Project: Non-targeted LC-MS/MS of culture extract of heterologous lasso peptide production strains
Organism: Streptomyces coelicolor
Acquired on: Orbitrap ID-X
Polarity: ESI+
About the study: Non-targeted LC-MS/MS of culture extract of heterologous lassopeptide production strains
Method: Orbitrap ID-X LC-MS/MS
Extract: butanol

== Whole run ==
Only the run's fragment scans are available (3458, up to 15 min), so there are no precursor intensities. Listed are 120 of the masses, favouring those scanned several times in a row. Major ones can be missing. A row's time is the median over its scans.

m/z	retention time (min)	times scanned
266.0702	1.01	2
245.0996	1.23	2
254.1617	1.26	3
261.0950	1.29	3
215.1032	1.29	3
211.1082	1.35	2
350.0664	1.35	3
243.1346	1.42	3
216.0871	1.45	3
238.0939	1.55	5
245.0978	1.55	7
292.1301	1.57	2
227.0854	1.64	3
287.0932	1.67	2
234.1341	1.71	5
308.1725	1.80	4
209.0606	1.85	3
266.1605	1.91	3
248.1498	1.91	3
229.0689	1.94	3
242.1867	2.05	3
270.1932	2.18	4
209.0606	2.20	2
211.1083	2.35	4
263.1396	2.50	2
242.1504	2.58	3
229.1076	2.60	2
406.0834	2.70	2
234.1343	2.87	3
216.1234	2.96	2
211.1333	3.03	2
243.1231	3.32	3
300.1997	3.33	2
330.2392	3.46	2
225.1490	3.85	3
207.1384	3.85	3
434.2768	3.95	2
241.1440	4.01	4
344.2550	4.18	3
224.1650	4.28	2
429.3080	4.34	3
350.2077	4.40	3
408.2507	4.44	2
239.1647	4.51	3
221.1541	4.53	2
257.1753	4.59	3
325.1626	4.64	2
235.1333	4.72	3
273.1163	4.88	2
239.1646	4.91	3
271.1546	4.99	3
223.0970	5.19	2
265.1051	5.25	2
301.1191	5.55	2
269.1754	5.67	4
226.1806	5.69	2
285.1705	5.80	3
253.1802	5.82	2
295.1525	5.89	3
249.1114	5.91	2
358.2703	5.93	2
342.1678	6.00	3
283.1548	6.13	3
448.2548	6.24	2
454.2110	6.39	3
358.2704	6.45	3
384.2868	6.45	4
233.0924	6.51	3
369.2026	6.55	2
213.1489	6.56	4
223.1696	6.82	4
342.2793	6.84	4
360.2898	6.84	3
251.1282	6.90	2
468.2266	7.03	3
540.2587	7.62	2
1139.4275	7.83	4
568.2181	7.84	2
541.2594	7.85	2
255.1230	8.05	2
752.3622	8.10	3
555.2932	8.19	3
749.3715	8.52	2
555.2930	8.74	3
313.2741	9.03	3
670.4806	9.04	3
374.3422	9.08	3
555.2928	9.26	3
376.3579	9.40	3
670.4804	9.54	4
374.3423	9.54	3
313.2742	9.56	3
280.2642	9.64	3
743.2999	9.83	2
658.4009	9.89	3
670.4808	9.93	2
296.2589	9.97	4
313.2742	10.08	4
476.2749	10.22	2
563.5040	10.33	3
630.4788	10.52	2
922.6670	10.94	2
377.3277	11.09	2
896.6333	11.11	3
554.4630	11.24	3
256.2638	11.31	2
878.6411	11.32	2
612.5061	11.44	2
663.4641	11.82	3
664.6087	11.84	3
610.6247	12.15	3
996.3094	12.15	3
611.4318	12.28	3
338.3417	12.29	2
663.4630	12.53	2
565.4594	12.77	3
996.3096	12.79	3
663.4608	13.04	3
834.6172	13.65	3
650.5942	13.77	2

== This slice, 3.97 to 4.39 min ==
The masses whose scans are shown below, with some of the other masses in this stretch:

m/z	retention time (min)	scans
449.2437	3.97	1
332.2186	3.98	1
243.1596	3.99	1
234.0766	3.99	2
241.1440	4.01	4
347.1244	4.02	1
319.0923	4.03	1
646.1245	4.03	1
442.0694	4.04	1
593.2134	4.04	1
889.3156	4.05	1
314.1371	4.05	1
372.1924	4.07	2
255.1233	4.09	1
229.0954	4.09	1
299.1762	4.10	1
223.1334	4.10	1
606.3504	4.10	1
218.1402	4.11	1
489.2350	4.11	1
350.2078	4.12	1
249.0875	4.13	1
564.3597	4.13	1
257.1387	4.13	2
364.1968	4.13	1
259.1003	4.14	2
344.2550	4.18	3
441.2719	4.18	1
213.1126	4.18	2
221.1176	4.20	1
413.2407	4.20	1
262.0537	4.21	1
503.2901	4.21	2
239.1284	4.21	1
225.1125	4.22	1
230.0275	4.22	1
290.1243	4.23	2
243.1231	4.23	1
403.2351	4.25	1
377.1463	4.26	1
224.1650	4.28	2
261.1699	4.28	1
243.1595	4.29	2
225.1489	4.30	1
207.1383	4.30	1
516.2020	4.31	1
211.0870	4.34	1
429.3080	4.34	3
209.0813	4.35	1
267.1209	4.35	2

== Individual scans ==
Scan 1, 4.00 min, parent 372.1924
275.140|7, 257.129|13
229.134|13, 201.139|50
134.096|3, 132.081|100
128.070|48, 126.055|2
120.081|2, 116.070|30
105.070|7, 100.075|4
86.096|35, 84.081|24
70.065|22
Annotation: C20H26N3O4+; most likely C20H25N3O4 as [M+H]+. No structure assigned. Likely class: Carboxylic acids and derivatives.
Fragment ions: m/z 70.065 C4H8N+; m/z 84.081 C5H10N+; m/z 86.096 C5H12N+; m/z 100.075 C5H10NO+; m/z 105.070 C8H9+; m/z 116.070 C5H10NO2+; m/z 128.070 C6H10NO2+; m/z 132.081 C9H10N+; m/z 201.139 C13H17N2+; m/z 229.134 C14H17N2O+; m/z 257.129 C15H17N2O2+; m/z 275.140 C15H19N2O3+ (loss of C5H7NO)

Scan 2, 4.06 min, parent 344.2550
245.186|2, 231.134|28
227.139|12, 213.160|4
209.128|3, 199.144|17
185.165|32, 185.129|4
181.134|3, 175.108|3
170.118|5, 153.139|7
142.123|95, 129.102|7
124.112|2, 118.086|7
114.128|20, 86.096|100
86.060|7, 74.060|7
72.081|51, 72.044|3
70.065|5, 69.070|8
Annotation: C17H34N3O4+; most likely C17H33N3O4 as [M+H]+. No structure assigned.
Fragment ions: m/z 69.070 C5H9+; m/z 70.065 C4H8N+; m/z 72.081 C4H10N+; m/z 74.060 C3H8NO+; m/z 86.060 C4H8NO+; m/z 86.096 C5H12N+; m/z 114.128 C7H16N+; m/z 118.086 C5H12NO2+; m/z 129.102 C6H13N2O+; m/z 142.123 C8H16NO+; m/z 153.139 C9H17N2+; m/z 170.118 C9H16NO2+; m/z 185.165 C10H21N2O+; m/z 199.144 C10H19N2O2+; m/z 227.139 C11H19N2O3+; m/z 231.134 C10H19N2O4+

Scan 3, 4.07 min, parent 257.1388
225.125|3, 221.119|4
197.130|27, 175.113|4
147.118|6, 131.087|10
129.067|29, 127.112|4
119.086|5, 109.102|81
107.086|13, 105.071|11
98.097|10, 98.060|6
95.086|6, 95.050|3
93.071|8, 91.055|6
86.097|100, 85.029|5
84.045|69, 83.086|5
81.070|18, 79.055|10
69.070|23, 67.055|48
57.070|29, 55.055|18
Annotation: Low-mass fragments fit 107.086 C8H11+, 105.071 C8H9+, 98.097 C6H12N+, 98.060 C5H8NO+, 95.086 C7H11+, 93.071 C7H9+, 91.055 C7H7+, 86.097 C5H12N+, 84.045 C4H6NO+, 81.070 C6H9+, 79.055 C6H7+, 69.070 C5H9+, 67.055 C5H7+, 57.070 C4H9+, 55.055 C4H7+.

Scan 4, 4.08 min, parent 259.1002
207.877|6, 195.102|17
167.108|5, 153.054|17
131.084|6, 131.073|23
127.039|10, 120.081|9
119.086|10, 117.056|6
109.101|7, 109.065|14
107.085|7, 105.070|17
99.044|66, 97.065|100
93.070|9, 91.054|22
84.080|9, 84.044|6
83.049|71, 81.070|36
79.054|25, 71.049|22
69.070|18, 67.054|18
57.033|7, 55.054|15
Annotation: Ion formula probably C12H19O4S+.
Fragment ions: m/z 55.054 C4H7+; m/z 57.033 C3H5O+; m/z 67.054 C5H7+; m/z 69.070 C5H9+; m/z 71.049 C4H7O+; m/z 79.054 C6H7+; m/z 81.070 C6H9+; m/z 83.049 C5H7O+; m/z 91.054 C7H7+; m/z 93.070 C7H9+; m/z 97.065 C6H9O+; m/z 99.044 C5H7O2+; m/z 105.070 C8H9+; m/z 107.085 C8H11+; m/z 109.065 C7H9O+; m/z 109.101 C8H13+; m/z 119.086 C9H11+; m/z 127.039 C6H7O3+; m/z 153.054 C8H9O3+; m/z 167.108 C10H15O2+ (loss of C2H4O2S); m/z 195.102 C11H15O3+ (loss of CH4OS)

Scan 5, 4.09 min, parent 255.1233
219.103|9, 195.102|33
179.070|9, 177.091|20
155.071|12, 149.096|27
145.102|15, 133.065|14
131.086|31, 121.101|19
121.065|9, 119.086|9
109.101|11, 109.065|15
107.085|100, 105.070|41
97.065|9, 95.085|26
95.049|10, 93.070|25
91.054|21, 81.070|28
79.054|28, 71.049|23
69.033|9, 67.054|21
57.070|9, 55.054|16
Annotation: Level 3: related to the [M+H]+ ion of Jasmonic acid, CCC=CCC1C(=O)CCC1CC(=O)O, with +CO2 (+43.9898 Da). That gives C13H18O5 ([M+H]+). Treat the relationship as a lead only.
Fragment ions: m/z 55.054 C4H7+; m/z 57.070 C4H9+; m/z 67.054 C5H7+; m/z 69.033 C4H5O+; m/z 71.049 C4H7O+; m/z 79.054 C6H7+; m/z 81.070 C6H9+; m/z 91.054 C7H7+; m/z 93.070 C7H9+; m/z 95.049 C6H7O+; m/z 95.085 C7H11+; m/z 97.065 C6H9O+; m/z 105.070 C8H9+; m/z 107.085 C8H11+; m/z 109.065 C7H9O+; m/z 109.101 C8H13+; m/z 119.086 C9H11+; m/z 121.101 C9H13+; m/z 131.086 C10H11+; m/z 133.065 C9H9O+; m/z 155.071 C8H11O3+; m/z 177.091 C11H13O2+ (loss of C2H6O3); m/z 195.102 C11H15O3+ (loss of C2H4O2)

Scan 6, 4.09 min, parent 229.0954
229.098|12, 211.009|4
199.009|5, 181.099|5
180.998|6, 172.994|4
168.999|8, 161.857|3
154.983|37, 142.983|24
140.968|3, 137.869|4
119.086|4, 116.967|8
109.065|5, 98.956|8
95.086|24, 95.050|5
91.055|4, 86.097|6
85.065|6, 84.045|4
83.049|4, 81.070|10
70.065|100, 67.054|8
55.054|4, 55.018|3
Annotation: Low-mass fragments fit 95.086 C7H11+, 86.097 C5H12N+, 81.070 C6H9+, 70.065 C4H8N+, 67.054 C5H7+.

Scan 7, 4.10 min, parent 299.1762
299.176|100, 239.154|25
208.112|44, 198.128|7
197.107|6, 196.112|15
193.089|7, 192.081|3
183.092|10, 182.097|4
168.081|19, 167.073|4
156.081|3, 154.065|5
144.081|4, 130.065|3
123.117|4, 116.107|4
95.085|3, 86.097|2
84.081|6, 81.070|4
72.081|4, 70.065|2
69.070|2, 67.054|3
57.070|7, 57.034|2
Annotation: [M+H]+, C18H22N2O2, C12Cc3c[nH]c4cccc(c34)C1C(OC(C)=O)C(C)CN2C, Roquefortine A [level 2]. Compound class: Alkaloids and derivatives > Ergoline and derivatives.
Fragment ions: m/z 72.081 C4H10N+; m/z 84.081 C5H10N+ tetrahydropyridinium (piperidine type); m/z 144.081 C10H10N+; m/z 154.065 C11H8N+; m/z 156.081 C11H10N+; m/z 168.081 C12H10N+; m/z 182.097 C13H12N+; m/z 183.092 C12H11N2+; m/z 193.089 C14H11N+•; m/z 196.112 C14H14N+; m/z 197.107 C13H13N2+; m/z 198.128 C14H16N+; m/z 208.112 C15H14N+ (loss of C3H9NO2); m/z 239.154 C16H19N2+ from *C1C(C)CN(C)C2Cc3c[nH]c4cccc(c34)C12; m/z 299.176 precursor

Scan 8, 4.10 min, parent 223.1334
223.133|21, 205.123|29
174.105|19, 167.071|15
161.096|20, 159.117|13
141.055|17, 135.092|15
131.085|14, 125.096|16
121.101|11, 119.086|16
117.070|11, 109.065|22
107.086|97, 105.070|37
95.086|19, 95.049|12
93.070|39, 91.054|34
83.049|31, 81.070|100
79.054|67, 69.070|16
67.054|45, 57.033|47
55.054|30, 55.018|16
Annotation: Composition C13H19O3+; not identified further.
Fragment ions: m/z 55.018 C3H3O+; m/z 55.054 C4H7+; m/z 57.033 C3H5O+; m/z 67.054 C5H7+; m/z 69.070 C5H9+; m/z 79.054 C6H7+; m/z 81.070 C6H9+; m/z 83.049 C5H7O+; m/z 91.054 C7H7+; m/z 93.070 C7H9+; m/z 95.049 C6H7O+; m/z 95.086 C7H11+; m/z 105.070 C8H9+; m/z 107.086 C8H11+; m/z 109.065 C7H9O+; m/z 117.070 C9H9+; m/z 119.086 C9H11+; m/z 121.101 C9H13+; m/z 125.096 C8H13O+ (loss of C5H6O2); m/z 131.085 C10H11+ (loss of C3H8O3); m/z 141.055 C7H9O3+ (loss of C6H10); m/z 159.117 C12H15+ (loss of CH2O2 + H2O); m/z 161.096 C11H13O+ (loss of C2H6O2); m/z 167.071 C9H11O3+ (loss of C4H8); m/z 174.105 C12H14O+•; m/z 205.123 C13H17O2+ (loss of H2O); m/z 223.133 precursor

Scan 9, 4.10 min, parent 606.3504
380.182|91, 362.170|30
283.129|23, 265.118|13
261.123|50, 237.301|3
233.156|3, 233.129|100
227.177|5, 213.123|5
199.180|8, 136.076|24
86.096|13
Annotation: C30H48N5O8+; most likely C30H47N5O8 as [M+H]+. No structure assigned. Likely class: Polypeptides.
Fragment ions: m/z 86.096 C5H12N+; m/z 136.076 C8H10NO+; m/z 199.180 C11H23N2O+; m/z 213.123 C10H17N2O3+; m/z 233.129 C13H17N2O2+; m/z 261.123 C14H17N2O3+; m/z 265.118 C13H17N2O4+; m/z 283.129 C13H19N2O5+; m/z 362.170 C18H24N3O5+; m/z 380.182 C18H26N3O6+

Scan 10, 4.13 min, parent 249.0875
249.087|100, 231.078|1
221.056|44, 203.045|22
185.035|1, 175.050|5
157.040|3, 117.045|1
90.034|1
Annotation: C12H13N2O4+; most likely C12H12N2O4 as [M+H]+. No structure assigned.
Structure candidates for C12H12N2O4 [M+H]+, most likely first: Hydroxynalidixic acid, CCn1cc(C(=O)O)c(=O)c2ccc(CO)nc21 (0.10); CCn1cc(C(=O)O)c(=O)c2cc(O)c(C)nc21 (0.04); not listed (0.86)
Fragment ions: m/z 157.040 C9H5N2O+ (loss of C3H8O3); m/z 175.050 C9H7N2O2+ (loss of C3H6O2); m/z 203.045 C10H7N2O3+ (loss of C2H6O); m/z 221.056 C10H9N2O4+ (loss of C2H4); m/z 249.087 precursor

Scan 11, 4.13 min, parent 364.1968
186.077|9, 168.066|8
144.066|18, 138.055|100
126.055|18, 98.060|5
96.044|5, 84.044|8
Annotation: C16H30NO8+; most likely C16H29NO8 as [M+H]+. No structure assigned. Likely class: Organooxygen compounds.
Fragment ions: m/z 84.044 C4H6NO+; m/z 96.044 C5H6NO+; m/z 98.060 C5H8NO+; m/z 126.055 C6H8NO2+; m/z 138.055 C7H8NO2+; m/z 144.066 C6H10NO3+; m/z 168.066 C8H10NO3+; m/z 186.077 C8H12NO4+

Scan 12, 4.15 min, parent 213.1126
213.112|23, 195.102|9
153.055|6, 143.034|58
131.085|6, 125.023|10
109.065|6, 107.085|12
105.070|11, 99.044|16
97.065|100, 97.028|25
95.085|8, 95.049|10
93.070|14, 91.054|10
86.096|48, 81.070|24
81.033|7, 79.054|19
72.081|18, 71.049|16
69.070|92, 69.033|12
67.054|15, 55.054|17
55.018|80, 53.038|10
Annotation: Neutral losses: C5H8O4 to 81.070, C6H10O4 to 67.054. Low-mass fragments fit 153.055 C8H9O3+, 125.023 C6H5O3+, 109.065 C7H9O+, 107.085 C8H11+, 105.070 C8H9+, 99.044 C5H7O2+, 97.065 C6H9O+, 97.028 C5H5O2+, 95.085 C7H11+, 95.049 C6H7O+, 93.070 C7H9+, 91.054 C7H7+, 81.070 C6H9+, 81.033 C5H5O+, 79.054 C6H7+, 72.081 C4H10N+, 71.049 C4H7O+, 69.070 C5H9+, 69.033 C4H5O+, 67.054 C5H7+, 55.054 C4H7+, 55.018 C3H3O+, 53.038 C4H5+.

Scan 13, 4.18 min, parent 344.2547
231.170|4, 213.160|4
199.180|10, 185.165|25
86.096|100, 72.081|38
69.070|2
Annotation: C17H34N3O4+; most likely C17H33N3O4 as [M+H]+. No structure assigned. Likely class: Polypeptides.
Structure candidates for C17H33N3O4 [M+H]+, most likely first: Val-Ile-Ile, CCC(C)C(NC(=O)C(NC(=O)C(N)C(C)C)C(C)CC)C(=O)O (0.06); Val-Ile-Leu, CCC(C)C(NC(=O)C(N)C(C)C)C(=O)NC(CC(C)C)C(=O)O (0.04); Val-Leu-Ile, CCC(C)C(NC(=O)C(CC(C)C)NC(=O)C(N)C(C)C)C(=O)O (0.03); not listed (0.87)
Fragment ions: m/z 72.081 C4H10N+; m/z 86.096 C5H12N+; m/z 185.165 C10H21N2O+; m/z 199.180 C11H23N2O+; m/z 213.160 C11H21N2O2+

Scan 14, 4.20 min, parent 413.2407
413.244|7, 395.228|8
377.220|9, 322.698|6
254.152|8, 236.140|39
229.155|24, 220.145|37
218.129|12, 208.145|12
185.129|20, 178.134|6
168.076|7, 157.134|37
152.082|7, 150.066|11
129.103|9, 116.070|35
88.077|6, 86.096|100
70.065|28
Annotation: Ion formula probably C19H33N4O6+.
Fragment ions: m/z 70.065 C4H8N+; m/z 86.096 C5H12N+; m/z 116.070 C5H10NO2+; m/z 129.103 C6H13N2O+; m/z 150.066 C7H8N3O+; m/z 152.082 C7H10N3O+; m/z 157.134 C8H17N2O+; m/z 168.076 C7H10N3O2+; m/z 178.134 C10H16N3+; m/z 185.129 C9H17N2O2+; m/z 208.145 C11H18N3O+; m/z 218.129 C12H16N3O+; m/z 220.145 C12H18N3O+; m/z 229.155 C11H21N2O3+; m/z 236.140 C12H18N3O2+; m/z 377.220 C19H29N4O4+ (loss of 2 H2O); m/z 395.228 C19H31N4O5+ (loss of H2O); m/z 413.244 precursor

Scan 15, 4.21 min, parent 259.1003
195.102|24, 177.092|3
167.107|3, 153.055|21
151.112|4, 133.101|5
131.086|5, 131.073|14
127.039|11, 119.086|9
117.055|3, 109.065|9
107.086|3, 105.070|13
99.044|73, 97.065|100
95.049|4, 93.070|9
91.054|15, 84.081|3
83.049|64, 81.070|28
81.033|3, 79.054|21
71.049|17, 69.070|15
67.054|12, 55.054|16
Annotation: Ion formula probably C12H19O4S+.
Fragment ions: m/z 55.054 C4H7+; m/z 67.054 C5H7+; m/z 69.070 C5H9+; m/z 71.049 C4H7O+; m/z 79.054 C6H7+; m/z 81.070 C6H9+; m/z 83.049 C5H7O+; m/z 91.054 C7H7+; m/z 93.070 C7H9+; m/z 97.065 C6H9O+; m/z 99.044 C5H7O2+; m/z 105.070 C8H9+; m/z 109.065 C7H9O+; m/z 119.086 C9H11+; m/z 127.039 C6H7O3+; m/z 131.086 C10H11+; m/z 133.101 C10H13+; m/z 153.055 C8H9O3+; m/z 195.102 C11H15O3+ (loss of CH4OS)

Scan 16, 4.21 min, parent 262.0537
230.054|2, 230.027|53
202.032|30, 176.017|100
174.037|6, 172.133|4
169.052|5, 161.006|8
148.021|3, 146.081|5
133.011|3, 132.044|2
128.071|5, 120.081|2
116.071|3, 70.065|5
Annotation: Neutral losses: CH4O to 230.027, C2H4O2 to 202.032. Formula candidates: C13H12NO3S+ 0.86. The first would be C13H11NO3S as [M+H]+. If C13H12NO3S+: fragment formulas: 230.027 C12H8NO2S+, 202.032 C11H8NOS+, 176.017 C9H6NOS+, 174.037 C10H8NS+, 161.006 C9H5OS+.

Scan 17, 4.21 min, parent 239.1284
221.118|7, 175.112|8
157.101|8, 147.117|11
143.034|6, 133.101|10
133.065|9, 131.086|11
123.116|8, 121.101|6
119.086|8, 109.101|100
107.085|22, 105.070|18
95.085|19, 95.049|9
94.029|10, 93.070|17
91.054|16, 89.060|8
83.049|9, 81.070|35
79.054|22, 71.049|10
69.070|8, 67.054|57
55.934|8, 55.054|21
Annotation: C13H19O4+; most likely C13H18O4 as [M+H]+. No structure assigned.
Structure candidates for C13H18O4 [M+H]+, most likely first: CC(=O)C12OC3CCCC(C)C3(C)C1OC2=O (0.06); Sporothriolide, C=C1C(=O)OC2C(CCCCCC)OC(=O)C12 (0.06); 3-(3-cyclohexyl-1-hydroxypropylidene)oxolane-2,4-dione, O=C1COC(=O)C1=C(O)CCC1CCCCC1 (0.04); 4-acetyl-2-(cyclohexylmethyl)-3-hydroxy-2H-furan-5-one, CC(=O)C1=C(O)C(CC2CCCCC2)OC1=O (0.03); not listed (0.81)
Fragment ions: m/z 55.054 C4H7+; m/z 67.054 C5H7+; m/z 69.070 C5H9+; m/z 71.049 C4H7O+; m/z 79.054 C6H7+; m/z 81.070 C6H9+; m/z 83.049 C5H7O+; m/z 89.060 C4H9O2+; m/z 91.054 C7H7+; m/z 93.070 C7H9+; m/z 95.049 C6H7O+; m/z 95.085 C7H11+; m/z 105.070 C8H9+; m/z 107.085 C8H11+; m/z 109.101 C8H13+; m/z 119.086 C9H11+; m/z 121.101 C9H13+; m/z 123.116 C9H15+; m/z 131.086 C10H11+; m/z 133.065 C9H9O+; m/z 133.101 C10H13+; m/z 143.034 C6H7O4+ (loss of C7H12); m/z 147.117 C11H15+ (loss of C2H4O4); m/z 157.101 C12H13+; m/z 175.112 C12H15O+ (loss of CH2O2 + H2O)

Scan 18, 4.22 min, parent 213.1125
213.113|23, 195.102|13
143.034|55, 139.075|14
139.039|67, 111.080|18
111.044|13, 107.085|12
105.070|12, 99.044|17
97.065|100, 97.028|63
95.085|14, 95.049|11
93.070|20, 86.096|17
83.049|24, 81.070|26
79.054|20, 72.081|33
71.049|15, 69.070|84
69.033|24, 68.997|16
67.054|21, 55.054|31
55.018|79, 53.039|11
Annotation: Neutral losses: H2O to 195.102, C5H8O4 to 81.070, C6H10O4 to 67.054. Low-mass fragments fit 143.034 C6H7O4+, 139.039 C7H7O3+, 111.080 C7H11O+, 111.044 C6H7O2+, 107.085 C8H11+, 105.070 C8H9+, 99.044 C5H7O2+, 97.065 C6H9O+, 97.028 C5H5O2+, 95.085 C7H11+, 95.049 C6H7O+, 93.070 C7H9+, 83.049 C5H7O+, 81.070 C6H9+, 79.054 C6H7+, 72.081 C4H10N+, 71.049 C4H7O+, 69.070 C5H9+, 69.033 C4H5O+, 67.054 C5H7+, 55.054 C4H7+, 55.018 C3H3O+, 53.039 C4H5+.

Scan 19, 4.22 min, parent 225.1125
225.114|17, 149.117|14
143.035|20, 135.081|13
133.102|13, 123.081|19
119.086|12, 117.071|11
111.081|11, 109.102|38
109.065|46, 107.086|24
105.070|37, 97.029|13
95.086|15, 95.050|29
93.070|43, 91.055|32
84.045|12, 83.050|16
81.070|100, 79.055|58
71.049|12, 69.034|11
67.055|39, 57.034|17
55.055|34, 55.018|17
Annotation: Neutral losses: C5H8O4 to 93.070, C6H10O4 to 79.055. Low-mass fragments fit 149.117 C7H17O3+, 109.102 C8H13+, 109.065 C7H9O+, 107.086 C8H11+, 105.070 C8H9+, 97.029 C5H5O2+, 95.086 C7H11+, 95.050 C6H7O+, 93.070 C7H9+, 91.055 C7H7+, 83.050 C5H7O+, 81.070 C6H9+, 79.055 C6H7+, 71.049 C4H7O+, 69.034 C4H5O+, 67.055 C5H7+, 57.034 C3H5O+, 55.055 C4H7+, 55.018 C3H3O+.

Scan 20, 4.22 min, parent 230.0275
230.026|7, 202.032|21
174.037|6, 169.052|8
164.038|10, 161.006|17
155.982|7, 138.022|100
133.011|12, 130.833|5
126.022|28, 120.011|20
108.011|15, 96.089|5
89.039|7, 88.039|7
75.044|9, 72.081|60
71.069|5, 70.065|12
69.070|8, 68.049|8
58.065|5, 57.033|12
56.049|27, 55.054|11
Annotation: Neutral losses: CO to 202.032. Low-mass fragments fit 89.039 C7H5+, 88.039 C3H6NO2+, 75.044 C3H7O2+, 68.049 C4H6N+.

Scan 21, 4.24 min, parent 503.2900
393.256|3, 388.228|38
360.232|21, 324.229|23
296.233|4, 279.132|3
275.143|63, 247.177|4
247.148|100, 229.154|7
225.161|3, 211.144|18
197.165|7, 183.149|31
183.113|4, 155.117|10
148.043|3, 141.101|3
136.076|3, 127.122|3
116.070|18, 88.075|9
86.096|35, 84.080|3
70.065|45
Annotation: Low-mass fragments fit 116.070 C5H10NO2+, 88.075 C4H10NO+, 86.096 C5H12N+, 70.065 C4H8N+.

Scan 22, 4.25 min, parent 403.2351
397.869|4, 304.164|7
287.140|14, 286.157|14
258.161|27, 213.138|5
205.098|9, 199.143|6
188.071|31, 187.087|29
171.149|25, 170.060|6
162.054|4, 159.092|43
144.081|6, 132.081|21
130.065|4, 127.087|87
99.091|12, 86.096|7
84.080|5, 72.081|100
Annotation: [M+H]+ of C21H30N4O4; a weak lead is CC(C)C(N)C(=O)NC(Cc1c[nH]c2ccccc12)C(=O)NC(C(=O)O)C(C)C or something close to it. Likely class: Carboxylic acids and derivatives.
Fragment ions: m/z 72.081 C4H10N+; m/z 84.080 C5H10N+; m/z 86.096 C5H12N+; m/z 99.091 C5H11N2+; m/z 127.087 C6H11N2O+; m/z 130.065 C9H8N+; m/z 132.081 C9H10N+; m/z 144.081 C10H10N+; m/z 159.092 C10H11N2+; m/z 170.060 C11H8NO+; m/z 171.149 C9H19N2O+; m/z 187.087 C11H11N2O+; m/z 188.071 C11H10NO2+; m/z 199.143 C10H19N2O2+; m/z 205.098 C11H13N2O2+; m/z 213.138 C14H17N2+; m/z 258.161 C15H20N3O+; m/z 286.157 C18H22O3+•; m/z 287.140 C19H17N3+•; m/z 304.164 C16H22N3O3+ (loss of C5H9NO)

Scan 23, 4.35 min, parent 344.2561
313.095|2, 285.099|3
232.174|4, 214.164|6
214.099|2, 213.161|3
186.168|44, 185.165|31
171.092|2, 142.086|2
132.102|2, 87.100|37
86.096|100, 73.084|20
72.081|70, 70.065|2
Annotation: C17H34N3O4+; most likely C17H33N3O4 as [M+H]+. No structure assigned.
Structure candidates for C17H33N3O4 [M+H]+, most likely first: Ile-Ile-Val, CCC(C)C(N)C(=O)NC(C(=O)NC(C(=O)O)C(C)C)C(C)CC (0.08); Leu-Ile-Val, CCC(C)C(NC(=O)C(N)CC(C)C)C(=O)NC(C(=O)O)C(C)C (0.07); Ile-Leu-Val, CCC(C)C(N)C(=O)NC(CC(C)C)C(=O)NC(C(=O)O)C(C)C (0.06); Leu-Leu-Val, CC(C)CC(N)C(=O)NC(CC(C)C)C(=O)NC(C(=O)O)C(C)C (0.04); not listed (0.75)
Fragment ions: m/z 72.081 C4H10N+; m/z 86.096 C5H12N+; m/z 185.165 C10H21N2O+

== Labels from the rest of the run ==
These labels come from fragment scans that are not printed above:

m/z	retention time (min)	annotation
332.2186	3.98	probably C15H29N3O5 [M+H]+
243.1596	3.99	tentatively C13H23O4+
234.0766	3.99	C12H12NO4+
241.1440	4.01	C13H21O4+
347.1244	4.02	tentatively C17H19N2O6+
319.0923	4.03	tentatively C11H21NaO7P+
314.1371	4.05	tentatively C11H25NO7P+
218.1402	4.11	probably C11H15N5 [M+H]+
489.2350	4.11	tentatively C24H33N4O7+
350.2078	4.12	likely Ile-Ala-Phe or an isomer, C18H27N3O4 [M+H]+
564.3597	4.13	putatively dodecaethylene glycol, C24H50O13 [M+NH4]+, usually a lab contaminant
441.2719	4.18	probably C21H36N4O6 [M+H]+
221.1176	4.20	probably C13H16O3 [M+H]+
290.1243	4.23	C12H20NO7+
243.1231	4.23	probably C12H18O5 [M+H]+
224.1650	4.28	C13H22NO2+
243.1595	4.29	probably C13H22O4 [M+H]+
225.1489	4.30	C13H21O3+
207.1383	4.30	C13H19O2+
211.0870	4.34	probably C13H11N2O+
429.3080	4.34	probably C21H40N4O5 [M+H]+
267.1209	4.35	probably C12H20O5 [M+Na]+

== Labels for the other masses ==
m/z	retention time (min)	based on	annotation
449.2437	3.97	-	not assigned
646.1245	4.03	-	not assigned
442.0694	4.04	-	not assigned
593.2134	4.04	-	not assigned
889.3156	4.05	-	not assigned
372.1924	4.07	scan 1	probably C20H25N3O4 [M+H]+
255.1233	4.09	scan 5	probably C13H18O5 [M+H]+
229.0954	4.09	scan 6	not assigned
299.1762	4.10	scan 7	putatively Roquefortine A, C18H22N2O2 [M+H]+
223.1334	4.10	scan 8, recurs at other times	C13H19O3+ (perhaps background, or a peak's tail)
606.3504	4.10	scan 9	probably C30H47N5O8 [M+H]+
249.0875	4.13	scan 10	probably C12H12N2O4 [M+H]+
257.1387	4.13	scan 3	not assigned
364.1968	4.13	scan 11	probably C16H29NO8 [M+H]+
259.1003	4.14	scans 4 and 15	tentatively C12H19O4S+
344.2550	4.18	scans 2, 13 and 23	probably C17H33N3O4 [M+H]+
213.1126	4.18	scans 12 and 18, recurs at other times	not assigned (perhaps background, or a peak's tail)
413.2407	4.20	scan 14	tentatively C19H33N4O6+
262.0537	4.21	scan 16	not assigned
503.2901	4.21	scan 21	not assigned
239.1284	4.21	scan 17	probably C13H18O4 [M+H]+
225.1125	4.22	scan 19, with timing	probably [M+H-H2O]+ of the molecule that gives 243.1231 (C12H18O5)
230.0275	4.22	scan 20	not assigned
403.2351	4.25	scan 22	tentatively CC(C)C(N)C(=O)NC(Cc1c[nH]c2ccccc12)C(=O)NC(C(=O)O)C(C)C or an isomer, C21H30N4O4 [M+H]+
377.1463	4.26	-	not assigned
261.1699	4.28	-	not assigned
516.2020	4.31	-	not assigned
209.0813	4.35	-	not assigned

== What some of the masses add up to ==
- At 4.23 min, 2 masses probably come from one molecule, C12H18O5: 243.1231 [M+H]+ and 225.1125 [M+H-H2O]+.